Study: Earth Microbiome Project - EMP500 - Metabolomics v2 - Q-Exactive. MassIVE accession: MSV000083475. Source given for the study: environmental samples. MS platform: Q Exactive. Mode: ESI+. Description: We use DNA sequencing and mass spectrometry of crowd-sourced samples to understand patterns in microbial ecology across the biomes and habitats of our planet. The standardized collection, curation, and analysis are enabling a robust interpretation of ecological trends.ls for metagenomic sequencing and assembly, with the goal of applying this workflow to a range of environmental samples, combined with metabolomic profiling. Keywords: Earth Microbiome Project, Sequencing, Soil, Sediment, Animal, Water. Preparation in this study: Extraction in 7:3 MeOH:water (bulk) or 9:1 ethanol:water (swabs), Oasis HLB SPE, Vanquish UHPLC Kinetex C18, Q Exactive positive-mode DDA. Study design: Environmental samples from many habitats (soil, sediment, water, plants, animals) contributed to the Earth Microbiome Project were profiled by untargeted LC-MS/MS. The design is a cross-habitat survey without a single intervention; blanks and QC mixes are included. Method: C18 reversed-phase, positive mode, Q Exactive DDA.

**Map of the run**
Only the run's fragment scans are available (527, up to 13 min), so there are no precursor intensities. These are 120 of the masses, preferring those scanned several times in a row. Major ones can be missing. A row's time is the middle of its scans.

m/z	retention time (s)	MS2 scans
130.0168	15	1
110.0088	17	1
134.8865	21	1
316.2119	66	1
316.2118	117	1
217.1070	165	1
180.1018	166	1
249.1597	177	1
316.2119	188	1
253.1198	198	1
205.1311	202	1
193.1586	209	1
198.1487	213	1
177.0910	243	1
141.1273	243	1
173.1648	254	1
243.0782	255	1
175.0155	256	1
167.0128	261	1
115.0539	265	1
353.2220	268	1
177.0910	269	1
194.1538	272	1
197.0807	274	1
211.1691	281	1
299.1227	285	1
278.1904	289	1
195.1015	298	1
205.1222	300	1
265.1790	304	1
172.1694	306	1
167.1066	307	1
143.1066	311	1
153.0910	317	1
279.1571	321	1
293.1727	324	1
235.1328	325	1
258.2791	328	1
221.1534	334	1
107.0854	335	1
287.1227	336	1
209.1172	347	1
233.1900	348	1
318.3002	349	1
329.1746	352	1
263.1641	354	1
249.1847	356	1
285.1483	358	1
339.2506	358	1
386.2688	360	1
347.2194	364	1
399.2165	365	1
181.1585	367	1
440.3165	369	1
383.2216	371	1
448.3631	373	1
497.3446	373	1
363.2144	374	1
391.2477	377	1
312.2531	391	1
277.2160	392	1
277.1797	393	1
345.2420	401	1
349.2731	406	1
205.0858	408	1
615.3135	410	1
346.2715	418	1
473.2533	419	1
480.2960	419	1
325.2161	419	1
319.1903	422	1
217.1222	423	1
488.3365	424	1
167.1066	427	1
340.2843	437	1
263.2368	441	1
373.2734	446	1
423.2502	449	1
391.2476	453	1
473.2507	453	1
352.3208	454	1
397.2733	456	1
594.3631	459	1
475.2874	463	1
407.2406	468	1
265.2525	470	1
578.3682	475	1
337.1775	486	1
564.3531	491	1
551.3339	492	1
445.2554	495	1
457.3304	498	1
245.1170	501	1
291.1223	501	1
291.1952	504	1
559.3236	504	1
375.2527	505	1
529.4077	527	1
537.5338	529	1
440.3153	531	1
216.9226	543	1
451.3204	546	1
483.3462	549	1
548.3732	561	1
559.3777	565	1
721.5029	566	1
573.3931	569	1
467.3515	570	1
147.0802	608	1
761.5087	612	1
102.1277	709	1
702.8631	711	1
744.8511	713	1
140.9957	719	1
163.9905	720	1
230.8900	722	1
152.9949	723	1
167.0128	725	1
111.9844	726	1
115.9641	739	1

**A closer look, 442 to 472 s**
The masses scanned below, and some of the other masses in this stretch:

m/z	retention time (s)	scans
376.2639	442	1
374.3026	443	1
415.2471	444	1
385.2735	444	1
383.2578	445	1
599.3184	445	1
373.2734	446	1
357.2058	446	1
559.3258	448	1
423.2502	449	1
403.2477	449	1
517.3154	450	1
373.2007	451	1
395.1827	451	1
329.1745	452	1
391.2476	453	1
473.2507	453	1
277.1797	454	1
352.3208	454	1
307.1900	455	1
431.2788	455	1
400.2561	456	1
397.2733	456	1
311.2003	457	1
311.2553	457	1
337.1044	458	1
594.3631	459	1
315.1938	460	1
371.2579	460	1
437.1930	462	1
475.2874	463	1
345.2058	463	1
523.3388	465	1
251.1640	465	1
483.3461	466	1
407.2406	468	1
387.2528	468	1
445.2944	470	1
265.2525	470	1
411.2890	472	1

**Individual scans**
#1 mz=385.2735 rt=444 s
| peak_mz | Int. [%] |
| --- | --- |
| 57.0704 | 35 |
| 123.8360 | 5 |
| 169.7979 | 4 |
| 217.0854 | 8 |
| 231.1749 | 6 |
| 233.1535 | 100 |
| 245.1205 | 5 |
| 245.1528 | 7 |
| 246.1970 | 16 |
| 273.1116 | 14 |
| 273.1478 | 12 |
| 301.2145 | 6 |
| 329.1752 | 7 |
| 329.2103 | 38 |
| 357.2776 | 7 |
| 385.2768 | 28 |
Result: C25H37O3+; most likely C25H36O3 as [M+H]+. No structure assigned. (p = 0.72).
Fragment ions:
  385.2768 precursor
  357.2776 C24H37O2+ loss of CO
  329.2103 C21H29O3+ loss of C4H8
  273.1478 C17H21O3+
  246.1970 C17H26O+•
  245.1528 C16H21O2+
  233.1535 C15H21O2+
  231.1749 C16H23O+
  217.0854 C13H13O3+
  57.0704 C4H9+

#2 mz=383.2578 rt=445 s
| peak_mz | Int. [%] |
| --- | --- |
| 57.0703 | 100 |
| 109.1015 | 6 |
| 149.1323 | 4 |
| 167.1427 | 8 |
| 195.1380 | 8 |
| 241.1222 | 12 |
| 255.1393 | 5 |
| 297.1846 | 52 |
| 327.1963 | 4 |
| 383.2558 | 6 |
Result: C25H35O3+; most likely C25H34O3 as [M+H]+. No structure assigned. (p = 0.85).
Fragment ions:
  383.2558 precursor
  297.1846 C20H25O2+ loss of C5H10O
  241.1222 C16H17O2+
  195.1380 C12H19O2+
  167.1427 C11H19O+
  149.1323 C11H17+
  109.1015 C8H13+
  57.0703 C4H9+

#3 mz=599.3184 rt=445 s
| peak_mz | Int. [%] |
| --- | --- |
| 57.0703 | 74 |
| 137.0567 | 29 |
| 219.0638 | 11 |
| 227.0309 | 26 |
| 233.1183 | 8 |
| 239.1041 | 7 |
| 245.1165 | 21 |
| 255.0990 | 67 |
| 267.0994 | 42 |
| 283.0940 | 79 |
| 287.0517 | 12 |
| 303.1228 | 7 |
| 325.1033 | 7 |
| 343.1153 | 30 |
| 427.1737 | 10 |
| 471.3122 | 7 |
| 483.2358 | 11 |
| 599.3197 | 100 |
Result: C32H48NaO9+; most likely C32H48O9 as [M+Na]+. No structure assigned. (p = 0.95).
Fragment ions:
  599.3197 precursor
  483.2358 C26H36NaO7+
  343.1153 C17H20NaO6+
  303.1228 C17H19O5+
  287.0517 C13H12NaO6+
  283.0940 C15H16NaO4+
  267.0994 C15H16NaO3+
  255.0990 C14H16NaO3+
  245.1165 C15H17O3+
  239.1041 C14H16NaO2+
  227.0309 C11H8NaO4+
  137.0567 C6H10NaO2+
  57.0703 C4H9+

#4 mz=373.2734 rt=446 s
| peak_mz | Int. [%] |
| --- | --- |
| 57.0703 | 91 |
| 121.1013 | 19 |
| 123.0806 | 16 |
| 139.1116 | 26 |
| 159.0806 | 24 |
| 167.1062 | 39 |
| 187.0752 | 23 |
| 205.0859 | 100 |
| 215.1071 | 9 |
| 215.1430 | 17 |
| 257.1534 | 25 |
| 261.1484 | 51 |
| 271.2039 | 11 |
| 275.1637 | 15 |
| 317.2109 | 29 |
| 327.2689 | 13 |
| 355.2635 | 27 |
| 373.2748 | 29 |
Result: C24H37O3+; most likely C24H36O3 as [M+H]+. No structure assigned. (p = 0.86).
Fragment ions:
  373.2748 precursor
  355.2635 C24H35O2+ loss of H2O
  327.2689 C23H35O+ loss of CH2O2
  317.2109 C20H29O3+ loss of C4H8
  275.1637 C17H23O3+ loss of C7H14
  261.1484 C16H21O3+
  257.1534 C17H21O2+
  215.1430 C15H19O+
  215.1071 C14H15O2+
  205.0859 C12H13O3+
  187.0752 C12H11O2+
  167.1062 C10H15O2+
  159.0806 C11H11O+
  139.1116 C9H15O+
  123.0806 C8H11O+
  121.1013 C9H13+
  57.0703 C4H9+

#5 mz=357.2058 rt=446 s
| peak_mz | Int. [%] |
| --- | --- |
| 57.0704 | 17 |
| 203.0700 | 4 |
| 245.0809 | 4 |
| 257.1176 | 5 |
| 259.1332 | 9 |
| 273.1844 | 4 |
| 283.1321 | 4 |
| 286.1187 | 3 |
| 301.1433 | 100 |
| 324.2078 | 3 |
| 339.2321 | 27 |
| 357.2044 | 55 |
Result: Best ion formula, uncertain: C22H29O4+. (p = 0.87).
Fragment ions:
  357.2044 precursor
  301.1433 C18H21O4+ loss of C4H8
  273.1844 C18H25O2+ loss of C4H4O2
  259.1332 C16H19O3+ loss of C6H10O
  257.1176 C16H17O3+
  245.0809 C14H13O4+
  203.0700 C12H11O3+
  57.0704 C4H9+

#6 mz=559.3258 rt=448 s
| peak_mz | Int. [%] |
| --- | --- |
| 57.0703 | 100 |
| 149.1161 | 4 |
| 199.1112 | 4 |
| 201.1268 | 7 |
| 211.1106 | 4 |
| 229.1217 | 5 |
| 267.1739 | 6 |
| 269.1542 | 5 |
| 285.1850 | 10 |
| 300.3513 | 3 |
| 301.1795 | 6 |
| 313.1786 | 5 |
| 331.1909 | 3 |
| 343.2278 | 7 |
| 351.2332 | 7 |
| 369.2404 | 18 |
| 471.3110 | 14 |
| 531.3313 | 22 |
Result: Composition C32H47O8+; not identified further. (p = 0.97).
Fragment ions:
  531.3313 C31H47O7+ loss of CO
  471.3110 C29H43O5+ loss of C3H4O3
  301.1795 C19H25O3+
  285.1850 C19H25O2+
  269.1542 C18H21O2+
  267.1739 C19H23O+
  229.1217 C15H17O2+
  201.1268 C14H17O+
  199.1112 C14H15O+
  57.0703 C4H9+

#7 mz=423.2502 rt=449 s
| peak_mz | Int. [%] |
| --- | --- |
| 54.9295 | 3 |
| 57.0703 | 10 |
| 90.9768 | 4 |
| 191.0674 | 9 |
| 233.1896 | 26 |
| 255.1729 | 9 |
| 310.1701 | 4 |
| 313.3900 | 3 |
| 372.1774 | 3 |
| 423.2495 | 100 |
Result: Composition C20H40O7P+; not identified further. A better scan would help confirm this.

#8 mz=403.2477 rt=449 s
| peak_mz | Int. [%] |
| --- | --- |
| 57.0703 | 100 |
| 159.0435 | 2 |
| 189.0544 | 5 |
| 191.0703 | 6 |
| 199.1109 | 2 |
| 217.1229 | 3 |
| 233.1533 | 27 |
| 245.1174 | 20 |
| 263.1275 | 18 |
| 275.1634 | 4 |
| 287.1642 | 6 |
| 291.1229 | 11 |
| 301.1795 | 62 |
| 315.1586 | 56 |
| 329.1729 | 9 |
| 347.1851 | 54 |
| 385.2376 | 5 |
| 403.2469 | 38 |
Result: C24H35O5+; most likely C24H34O5 as [M+H]+. No structure assigned. (p = 0.87).
Fragment ions:
  403.2469 precursor
  385.2376 C24H33O4+ loss of H2O
  347.1851 C20H27O5+ loss of C4H8
  315.1586 C19H23O4+ loss of C5H12O
  301.1795 C19H25O3+
  291.1229 C16H19O5+
  287.1642 C18H23O3+
  275.1634 C17H23O3+
  263.1275 C15H19O4+
  245.1174 C15H17O3+
  233.1533 C15H21O2+
  191.0703 C11H11O3+
  189.0544 C11H9O3+
  57.0703 C4H9+

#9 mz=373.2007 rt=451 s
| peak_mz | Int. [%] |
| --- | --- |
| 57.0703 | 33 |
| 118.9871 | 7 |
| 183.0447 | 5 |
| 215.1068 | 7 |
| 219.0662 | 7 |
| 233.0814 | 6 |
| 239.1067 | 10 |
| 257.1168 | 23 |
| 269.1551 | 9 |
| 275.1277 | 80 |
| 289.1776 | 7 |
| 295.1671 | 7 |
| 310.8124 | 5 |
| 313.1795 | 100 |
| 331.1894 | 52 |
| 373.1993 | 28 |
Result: Composition C22H29O5+; not identified further. (p = 0.99).
Fragment ions:
  373.1993 precursor
  331.1894 C20H27O4+ loss of C2H2O
  313.1795 C20H25O3+ loss of C2H4O2
  275.1277 C16H19O4+ loss of C6H10O
  257.1168 C16H17O3+
  239.1067 C16H15O2+
  233.0814 C13H13O4+
  215.1068 C14H15O2+
  183.0447 C12H7O2+
  57.0703 C4H9+

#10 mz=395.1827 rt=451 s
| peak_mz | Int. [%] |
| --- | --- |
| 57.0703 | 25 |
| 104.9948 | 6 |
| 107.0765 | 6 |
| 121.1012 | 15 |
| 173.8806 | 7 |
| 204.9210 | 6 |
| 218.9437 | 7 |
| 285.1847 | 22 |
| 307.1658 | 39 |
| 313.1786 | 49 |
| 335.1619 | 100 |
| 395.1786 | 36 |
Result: Best ion formula, uncertain: C22H28NaO5+. (p = 0.88).
Possible structures for C22H28O5 [M+Na]+ (probability):
  CC(=O)OC1OC2OC(=O)C(C)c3c(C4(C)CCCC(C)(C)C4)ccc1c32, p=0.18
  other, p=0.82
Fragment ions:
  395.1786 precursor
  335.1619 C20H24NaO3+ loss of C2H4O2
  313.1786 C20H25O3+ loss of C2H3NaO2
  307.1658 C19H24NaO2+ loss of C3H4O3
  285.1847 C19H25O2+
  121.1012 C9H13+
  104.9948 C4H2NaO2+
  57.0703 C4H9+

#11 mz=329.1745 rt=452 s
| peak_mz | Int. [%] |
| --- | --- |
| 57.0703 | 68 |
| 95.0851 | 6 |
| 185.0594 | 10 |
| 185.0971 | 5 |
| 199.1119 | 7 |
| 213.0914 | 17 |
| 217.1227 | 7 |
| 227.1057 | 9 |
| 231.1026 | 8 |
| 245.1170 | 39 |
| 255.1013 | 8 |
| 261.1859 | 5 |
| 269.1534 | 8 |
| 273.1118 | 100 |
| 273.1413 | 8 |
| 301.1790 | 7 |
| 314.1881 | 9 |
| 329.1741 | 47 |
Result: Composition C20H25O4+; not identified further. (p = 1.00).
Fragment ions:
  329.1741 precursor
  301.1790 C19H25O3+ loss of CO
  273.1118 C16H17O4+ loss of C4H8
  269.1534 C18H21O2+ loss of C2H4O2
  255.1013 C16H15O3+ loss of C4H10O
  245.1170 C15H17O3+ loss of C5H8O
  227.1057 C15H15O2+
  217.1227 C14H17O2+
  213.0914 C14H13O2+
  199.1119 C14H15O+
  185.0594 C12H9O2+
  95.0851 C7H11+
  57.0703 C4H9+

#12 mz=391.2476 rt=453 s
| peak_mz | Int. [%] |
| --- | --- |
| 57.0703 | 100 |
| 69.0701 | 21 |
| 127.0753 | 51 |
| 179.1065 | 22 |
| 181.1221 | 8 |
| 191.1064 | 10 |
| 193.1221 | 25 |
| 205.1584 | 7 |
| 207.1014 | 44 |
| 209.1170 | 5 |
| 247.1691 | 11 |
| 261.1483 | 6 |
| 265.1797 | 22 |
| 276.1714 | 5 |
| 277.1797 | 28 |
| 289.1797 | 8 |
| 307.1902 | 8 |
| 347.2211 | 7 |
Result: C23H35O5+; most likely C23H34O5 as [M+H]+. No structure assigned. (p = 0.76).
Fragment ions:
  347.2211 C21H31O4+ loss of C2H4O
  307.1902 C18H27O4+ loss of C5H8O
  289.1797 C18H25O3+
  277.1797 C17H25O3+
  265.1797 C16H25O3+
  261.1483 C16H21O3+
  247.1691 C16H23O2+
  209.1170 C12H17O3+
  207.1014 C12H15O3+
  205.1584 C14H21O+
  193.1221 C12H17O2+
  191.1064 C12H15O2+
  181.1221 C11H17O2+
  179.1065 C11H15O2+
  127.0753 C7H11O2+
  69.0701 C5H9+
  57.0703 C4H9+

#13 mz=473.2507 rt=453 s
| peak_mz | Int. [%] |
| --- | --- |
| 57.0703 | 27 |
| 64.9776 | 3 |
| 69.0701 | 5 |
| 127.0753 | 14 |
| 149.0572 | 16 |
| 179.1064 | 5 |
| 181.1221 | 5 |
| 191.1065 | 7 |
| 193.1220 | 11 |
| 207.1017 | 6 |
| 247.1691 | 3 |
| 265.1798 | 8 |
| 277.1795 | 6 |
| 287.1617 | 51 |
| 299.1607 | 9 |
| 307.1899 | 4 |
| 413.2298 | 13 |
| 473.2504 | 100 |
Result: C25H38NaO7+; most likely C25H38O7 as [M+Na]+. No structure assigned. (p = 0.88).
Fragment ions:
  473.2504 precursor
  413.2298 C23H34NaO5+ loss of C2H4O2
  307.1899 C18H27O4+
  299.1607 C17H24NaO3+
  287.1617 C16H24NaO3+
  277.1795 C17H25O3+
  265.1798 C16H25O3+
  247.1691 C16H23O2+
  207.1017 C12H15O3+
  193.1220 C12H17O2+
  191.1065 C12H15O2+
  181.1221 C11H17O2+
  179.1064 C11H15O2+
  149.0572 C7H10NaO2+
  127.0753 C7H11O2+
  69.0701 C5H9+
  57.0703 C4H9+

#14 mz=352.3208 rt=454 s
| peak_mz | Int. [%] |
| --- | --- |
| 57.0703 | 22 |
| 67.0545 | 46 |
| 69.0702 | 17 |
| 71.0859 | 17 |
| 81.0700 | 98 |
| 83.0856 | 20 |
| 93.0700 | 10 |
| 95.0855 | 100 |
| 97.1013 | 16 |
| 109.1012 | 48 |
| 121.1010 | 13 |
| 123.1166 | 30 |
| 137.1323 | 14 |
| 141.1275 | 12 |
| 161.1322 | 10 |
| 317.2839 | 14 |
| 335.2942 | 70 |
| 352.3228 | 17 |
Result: A weak lead: FA 22:3, C22H38O2, [M+NH4]+. (p = 0.54).
Fragment ions:
  352.3228 precursor
  335.2942 C22H39O2+ loss of NH3
  317.2839 C22H37O+ loss of H2O + NH3
  161.1322 C12H17+
  141.1275 C9H17O+
  137.1323 C10H17+
  123.1166 C9H15+
  121.1010 C9H13+
  109.1012 C8H13+
  97.1013 C7H13+
  95.0855 C7H11+
  93.0700 C7H9+
  83.0856 C6H11+
  81.0700 C6H9+
  71.0859 C5H11+
  69.0702 C5H9+
  67.0545 C5H7+
  57.0703 C4H9+

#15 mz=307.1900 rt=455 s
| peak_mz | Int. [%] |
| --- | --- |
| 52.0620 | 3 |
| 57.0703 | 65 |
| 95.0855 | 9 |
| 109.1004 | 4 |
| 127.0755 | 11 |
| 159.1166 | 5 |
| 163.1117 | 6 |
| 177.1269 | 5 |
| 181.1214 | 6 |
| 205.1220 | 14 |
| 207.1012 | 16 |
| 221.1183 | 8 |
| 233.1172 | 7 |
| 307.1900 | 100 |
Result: C18H27O4+; most likely C18H26O4 as [M+H]+. No structure assigned. (p = 0.84).
Fragment ions:
  307.1900 precursor
  233.1172 C14H17O3+ loss of C4H10O
  207.1012 C12H15O3+
  205.1220 C13H17O2+
  181.1214 C11H17O2+
  177.1269 C12H17O+
  163.1117 C11H15O+
  159.1166 C12H15+
  127.0755 C7H11O2+
  109.1004 C8H13+
  95.0855 C7H11+
  57.0703 C4H9+

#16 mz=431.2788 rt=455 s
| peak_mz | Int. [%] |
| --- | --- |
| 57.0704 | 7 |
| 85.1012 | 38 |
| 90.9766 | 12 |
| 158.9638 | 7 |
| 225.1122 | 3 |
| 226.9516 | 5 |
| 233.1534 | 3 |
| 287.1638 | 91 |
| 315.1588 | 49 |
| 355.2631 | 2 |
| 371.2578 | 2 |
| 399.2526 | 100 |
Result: Best ion formula, uncertain: C26H39O5+. Another ion of the same compound would help confirm this. (p = 0.61).
Fragment ions:
  399.2526 C25H35O4+ loss of CH4O
  315.1588 C19H23O4+
  287.1638 C18H23O3+
  85.1012 C6H13+
  57.0704 C4H9+

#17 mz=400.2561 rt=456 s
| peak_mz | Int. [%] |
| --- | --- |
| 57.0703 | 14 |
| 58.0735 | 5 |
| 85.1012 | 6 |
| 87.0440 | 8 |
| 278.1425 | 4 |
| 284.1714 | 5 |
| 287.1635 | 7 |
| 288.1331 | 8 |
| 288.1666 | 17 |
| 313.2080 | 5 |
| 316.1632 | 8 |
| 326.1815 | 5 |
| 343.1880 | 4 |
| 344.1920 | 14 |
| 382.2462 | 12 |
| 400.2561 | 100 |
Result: Losses from the precursor: H2O to 382.2462. Fragments with one fitting formula: 87.0440 C4H7O2+, 85.1012 C6H13+.

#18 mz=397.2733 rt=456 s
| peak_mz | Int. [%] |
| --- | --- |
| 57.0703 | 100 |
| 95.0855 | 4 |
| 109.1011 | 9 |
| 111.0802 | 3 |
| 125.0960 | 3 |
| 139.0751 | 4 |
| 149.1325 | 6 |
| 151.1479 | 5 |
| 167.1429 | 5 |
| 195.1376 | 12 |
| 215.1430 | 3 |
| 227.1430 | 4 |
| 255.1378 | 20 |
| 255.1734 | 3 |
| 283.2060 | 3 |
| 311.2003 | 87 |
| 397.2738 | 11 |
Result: Composition C26H37O3+; not identified further. (p = 0.96).
Fragment ions:
  397.2738 precursor
  311.2003 C21H27O2+ loss of C5H10O
  255.1378 C17H19O2+
  195.1376 C12H19O2+
  167.1429 C11H19O+
  151.1479 C11H19+
  149.1325 C11H17+
  139.0751 C8H11O2+
  109.1011 C8H13+
  57.0703 C4H9+

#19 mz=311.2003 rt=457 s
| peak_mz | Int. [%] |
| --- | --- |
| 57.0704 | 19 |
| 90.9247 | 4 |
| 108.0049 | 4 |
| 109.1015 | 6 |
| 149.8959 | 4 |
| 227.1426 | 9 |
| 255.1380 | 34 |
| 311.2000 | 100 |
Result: C21H27O2+; most likely C21H26O2 as [M+H]+. No structure assigned. (p = 0.81).
Possible structures for C21H26O2 [M+H]+ (probability):
  (3,5-ditert-butyl-4-hydroxyphenyl)-phenylmethanone, CC(C)(C)c1cc(C(=O)c2ccccc2)cc(C(C)(C)C)c1O, p=0.20
  (3,5-ditert-butyl-2-hydroxyphenyl)-phenylmethanone, CC(C)(C)c1cc(C(=O)c2ccccc2)c(O)c(C(C)(C)C)c1, p=0.04
  other, p=0.76
Fragment ions:
  311.2000 precursor
  255.1380 C17H19O2+ loss of C4H8
  227.1426 C16H19O+ loss of C5H8O
  109.1015 C8H13+
  57.0704 C4H9+

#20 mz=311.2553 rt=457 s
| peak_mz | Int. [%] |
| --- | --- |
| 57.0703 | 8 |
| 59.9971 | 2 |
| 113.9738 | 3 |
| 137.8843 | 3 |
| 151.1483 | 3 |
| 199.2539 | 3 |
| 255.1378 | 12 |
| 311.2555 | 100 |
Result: Fragments with one fitting formula: 57.0703 C4H9+.

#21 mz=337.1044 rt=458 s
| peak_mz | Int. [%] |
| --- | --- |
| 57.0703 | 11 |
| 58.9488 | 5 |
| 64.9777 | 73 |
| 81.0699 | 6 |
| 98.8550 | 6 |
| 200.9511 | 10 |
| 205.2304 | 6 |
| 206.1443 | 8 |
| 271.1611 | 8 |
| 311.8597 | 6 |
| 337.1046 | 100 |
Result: Best ion formula, uncertain: C18H18NaO5+. A better scan would help confirm this.

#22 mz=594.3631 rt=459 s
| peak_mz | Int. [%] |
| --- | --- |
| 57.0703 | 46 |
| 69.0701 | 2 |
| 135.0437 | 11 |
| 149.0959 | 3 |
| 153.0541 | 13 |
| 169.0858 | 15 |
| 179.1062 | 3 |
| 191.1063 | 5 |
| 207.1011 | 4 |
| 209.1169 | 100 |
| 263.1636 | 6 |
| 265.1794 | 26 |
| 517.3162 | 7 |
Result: Formula candidates: C32H52NO9+, score 0.75. The first would be C32H48O9 as [M+NH4]+. Assuming C32H52NO9+: fragment formulas: 517.3162 C30H45O7+, 265.1794 C16H25O3+, 263.1636 C16H23O3+, 209.1169 C12H17O3+, 191.1063 C12H15O2+, 169.0858 C9H13O3+, 153.0541 C8H9O3+, 135.0437 C8H7O2+, 57.0703 C4H9+.

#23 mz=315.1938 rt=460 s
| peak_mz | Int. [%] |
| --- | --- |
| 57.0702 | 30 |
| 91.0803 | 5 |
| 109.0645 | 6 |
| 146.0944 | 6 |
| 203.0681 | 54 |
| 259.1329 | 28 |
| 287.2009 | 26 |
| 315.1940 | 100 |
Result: Best ion formula, uncertain: C20H27O3+. (p = 0.68).
Fragment ions:
  315.1940 precursor
  287.2009 C19H27O2+ loss of CO
  259.1329 C16H19O3+ loss of C4H8
  109.0645 C7H9O+
  57.0702 C4H9+

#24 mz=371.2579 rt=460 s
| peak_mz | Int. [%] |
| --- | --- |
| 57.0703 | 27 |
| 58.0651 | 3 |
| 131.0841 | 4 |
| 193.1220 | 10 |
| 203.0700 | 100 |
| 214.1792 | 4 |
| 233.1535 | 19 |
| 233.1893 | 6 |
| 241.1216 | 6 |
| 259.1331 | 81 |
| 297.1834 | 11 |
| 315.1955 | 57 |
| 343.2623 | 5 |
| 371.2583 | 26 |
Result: Composition C24H35O3+; not identified further. (p = 0.99).
Fragment ions:
  371.2583 precursor
  343.2623 C23H35O2+ loss of CO
  315.1955 C20H27O3+ loss of C4H8
  259.1331 C16H19O3+
  241.1216 C16H17O2+
  233.1893 C16H25O+
  233.1535 C15H21O2+
  203.0700 C12H11O3+
  193.1220 C12H17O2+
  57.0703 C4H9+

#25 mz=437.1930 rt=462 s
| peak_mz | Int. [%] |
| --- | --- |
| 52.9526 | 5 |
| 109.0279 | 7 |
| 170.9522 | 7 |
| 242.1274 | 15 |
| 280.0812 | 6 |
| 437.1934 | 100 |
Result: Best ion formula, uncertain: C24H30NaO6+. (p = 0.62).
Possible structures for C24H30O6 [M+Na]+ (probability):
  Eplerenone, COC(=O)C1CC2=CC(=O)CCC2(C)C23OC2CC2(C)C(CCC24CCC(=O)O4)C13, p=0.14
  other, p=0.86
Fragment ions:
  437.1934 precursor
  242.1274 C14H19NaO2+•
  109.0279 C6H5O2+

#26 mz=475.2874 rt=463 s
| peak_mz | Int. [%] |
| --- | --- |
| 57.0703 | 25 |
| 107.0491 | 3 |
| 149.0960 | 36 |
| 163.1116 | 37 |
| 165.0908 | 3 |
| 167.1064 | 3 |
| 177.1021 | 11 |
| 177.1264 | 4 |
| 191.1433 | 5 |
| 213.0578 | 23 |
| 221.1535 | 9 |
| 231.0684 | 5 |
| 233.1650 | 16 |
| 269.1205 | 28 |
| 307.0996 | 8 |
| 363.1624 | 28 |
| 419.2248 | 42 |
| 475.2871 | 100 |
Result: C28H43O4S+; most likely C28H42O4S as [M+H]+. No structure assigned. (p = 0.89).
Possible structures for C28H42O4S [M+H]+ (probability):
  CC(C)(C)c1cc(S(=O)(=O)c2cc(C(C)(C)C)c(O)c(C(C)(C)C)c2)cc(C(C)(C)C)c1O, p=0.24
  CC(C)(C)c1cc(O)cc(C(C)(C)C)c1S(=O)(=O)c1c(C(C)(C)C)cc(O)cc1C(C)(C)C, p=0.05
  CC(C)(C)CC(C)(C)c1ccc(O)c(S(=O)(=O)c2cc(C(C)(C)CC(C)(C)C)ccc2O)c1, p=0.05
  2,3-dibutyl-4-(2,3-dibutyl-4-hydroxyphenyl)sulfonylphenol, CCCCc1c(O)ccc(S(=O)(=O)c2ccc(O)c(CCCC)c2CCCC)c1CCCC, p=0.04
  CC(C)(C)c1cc(C(C)(C)C)c(O)c(S(=O)(=O)c2cc(C(C)(C)C)cc(C(C)(C)C)c2O)c1, p=0.04
  other, p=0.58
Fragment ions:
  475.2871 precursor
  419.2248 C24H35O4S+ loss of C4H8
  363.1624 C20H27O4S+
  307.0996 C16H19O4S+
  269.1205 C14H21O3S+
  231.0684 C10H15O4S+
  221.1535 C14H21O2+
  213.0578 C10H13O3S+
  191.1433 C13H19O+
  177.1264 C12H17O+
  167.1064 C10H15O2+
  165.0908 C10H13O2+
  163.1116 C11H15O+
  149.0960 C10H13O+
  107.0491 C7H7O+
  57.0703 C4H9+

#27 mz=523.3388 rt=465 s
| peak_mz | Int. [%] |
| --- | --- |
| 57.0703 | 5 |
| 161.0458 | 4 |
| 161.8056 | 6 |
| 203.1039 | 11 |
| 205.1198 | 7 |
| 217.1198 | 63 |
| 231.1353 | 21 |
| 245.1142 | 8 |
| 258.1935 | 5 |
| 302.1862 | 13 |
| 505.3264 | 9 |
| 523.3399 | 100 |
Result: Fragments with one fitting formula: 57.0703 C4H9+.

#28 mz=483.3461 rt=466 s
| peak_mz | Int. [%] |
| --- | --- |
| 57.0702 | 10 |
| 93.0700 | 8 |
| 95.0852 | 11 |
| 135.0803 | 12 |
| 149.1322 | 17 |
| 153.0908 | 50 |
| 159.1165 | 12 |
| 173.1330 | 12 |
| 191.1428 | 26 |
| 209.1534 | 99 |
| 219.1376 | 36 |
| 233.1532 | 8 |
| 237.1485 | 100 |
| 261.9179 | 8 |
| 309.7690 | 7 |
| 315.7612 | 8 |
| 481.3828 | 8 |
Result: Formula candidates: C31H47O4+, score 0.86. The first would be C31H46O4 as [M+H]+. Assuming C31H47O4+: fragment formulas: 237.1485 C14H21O3+, 233.1532 C15H21O2+, 219.1376 C14H19O2+, 209.1534 C13H21O2+, 191.1428 C13H19O+, 173.1330 C13H17+, 159.1165 C12H15+, 153.0908 C9H13O2+, 149.1322 C11H17+, 135.0803 C9H11O+, 95.0852 C7H11+, 93.0700 C7H9+, 57.0702 C4H9+.

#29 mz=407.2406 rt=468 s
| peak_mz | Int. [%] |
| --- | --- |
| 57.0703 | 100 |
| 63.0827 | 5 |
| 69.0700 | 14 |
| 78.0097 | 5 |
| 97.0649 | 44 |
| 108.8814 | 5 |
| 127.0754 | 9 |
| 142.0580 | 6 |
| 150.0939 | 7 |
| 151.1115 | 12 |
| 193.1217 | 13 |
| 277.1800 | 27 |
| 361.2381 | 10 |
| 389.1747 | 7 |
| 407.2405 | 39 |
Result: Fragments with one fitting formula: 151.1115 C10H15O+, 127.0754 C7H11O2+, 97.0649 C6H9O+, 69.0700 C5H9+.

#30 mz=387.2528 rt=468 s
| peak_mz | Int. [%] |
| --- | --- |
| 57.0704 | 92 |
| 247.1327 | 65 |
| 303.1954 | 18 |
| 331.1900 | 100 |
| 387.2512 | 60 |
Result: Best ion formula, uncertain: C24H35O4+. (p = 0.87).
Fragment ions:
  387.2512 precursor
  331.1900 C20H27O4+ loss of C4H8
  303.1954 C19H27O3+ loss of C5H8O
  247.1327 C15H19O3+
  57.0704 C4H9+

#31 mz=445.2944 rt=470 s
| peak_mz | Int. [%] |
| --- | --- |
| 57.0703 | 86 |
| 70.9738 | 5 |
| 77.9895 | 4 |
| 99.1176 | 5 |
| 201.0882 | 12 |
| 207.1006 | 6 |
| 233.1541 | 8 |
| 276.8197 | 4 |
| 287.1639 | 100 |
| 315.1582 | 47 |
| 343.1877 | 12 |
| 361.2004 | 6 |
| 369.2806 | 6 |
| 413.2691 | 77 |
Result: C27H41O5+; most likely C27H40O5 as [M+H]+. No structure assigned. A better scan would help confirm this. (p = 0.79).
Fragment ions:
  413.2691 C26H37O4+ loss of CH4O
  361.2004 C21H29O5+ loss of C6H12
  315.1582 C19H23O4+
  287.1639 C18H23O3+
  233.1541 C15H21O2+
  207.1006 C12H15O3+
  99.1176 C7H15+
  57.0703 C4H9+

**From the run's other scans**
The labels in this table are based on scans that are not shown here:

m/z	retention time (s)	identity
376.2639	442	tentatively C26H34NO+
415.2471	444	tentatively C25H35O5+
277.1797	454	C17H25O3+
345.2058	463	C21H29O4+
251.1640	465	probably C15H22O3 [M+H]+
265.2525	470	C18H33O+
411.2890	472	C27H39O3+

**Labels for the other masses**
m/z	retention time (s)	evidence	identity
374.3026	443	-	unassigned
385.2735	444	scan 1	probably C25H36O3 [M+H]+
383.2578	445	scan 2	probably C25H34O3 [M+H]+
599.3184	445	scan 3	probably C32H48O9 [M+Na]+
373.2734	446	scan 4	probably C24H36O3 [M+H]+
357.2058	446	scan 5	tentatively C22H29O4+
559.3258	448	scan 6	C32H47O8+
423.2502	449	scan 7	probably C20H40O7P+
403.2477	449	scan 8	probably C24H34O5 [M+H]+
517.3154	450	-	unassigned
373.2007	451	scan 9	C22H29O5+
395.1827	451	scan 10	tentatively C22H28NaO5+
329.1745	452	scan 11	C20H25O4+
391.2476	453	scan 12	probably C23H34O5 [M+H]+
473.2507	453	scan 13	probably C25H38O7 [M+Na]+
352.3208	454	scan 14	tentatively FA 22:3, C22H38O2 [M+NH4]+
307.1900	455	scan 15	probably C18H26O4 [M+H]+
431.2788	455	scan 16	tentatively C26H39O5+
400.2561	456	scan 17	unassigned
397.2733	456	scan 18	C26H37O3+
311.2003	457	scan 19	probably C21H26O2 [M+H]+
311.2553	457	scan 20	unassigned
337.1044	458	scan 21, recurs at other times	tentatively C18H18NaO5+ (perhaps background, or a peak's tail)
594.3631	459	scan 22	unassigned
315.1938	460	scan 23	tentatively C20H27O3+
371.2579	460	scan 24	C24H35O3+
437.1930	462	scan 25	tentatively C24H30NaO6+
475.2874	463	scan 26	probably C28H42O4S [M+H]+
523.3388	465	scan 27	unassigned
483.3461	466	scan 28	unassigned
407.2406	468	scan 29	unassigned
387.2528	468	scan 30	tentatively C24H35O4+
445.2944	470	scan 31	probably C27H40O5 [M+H]+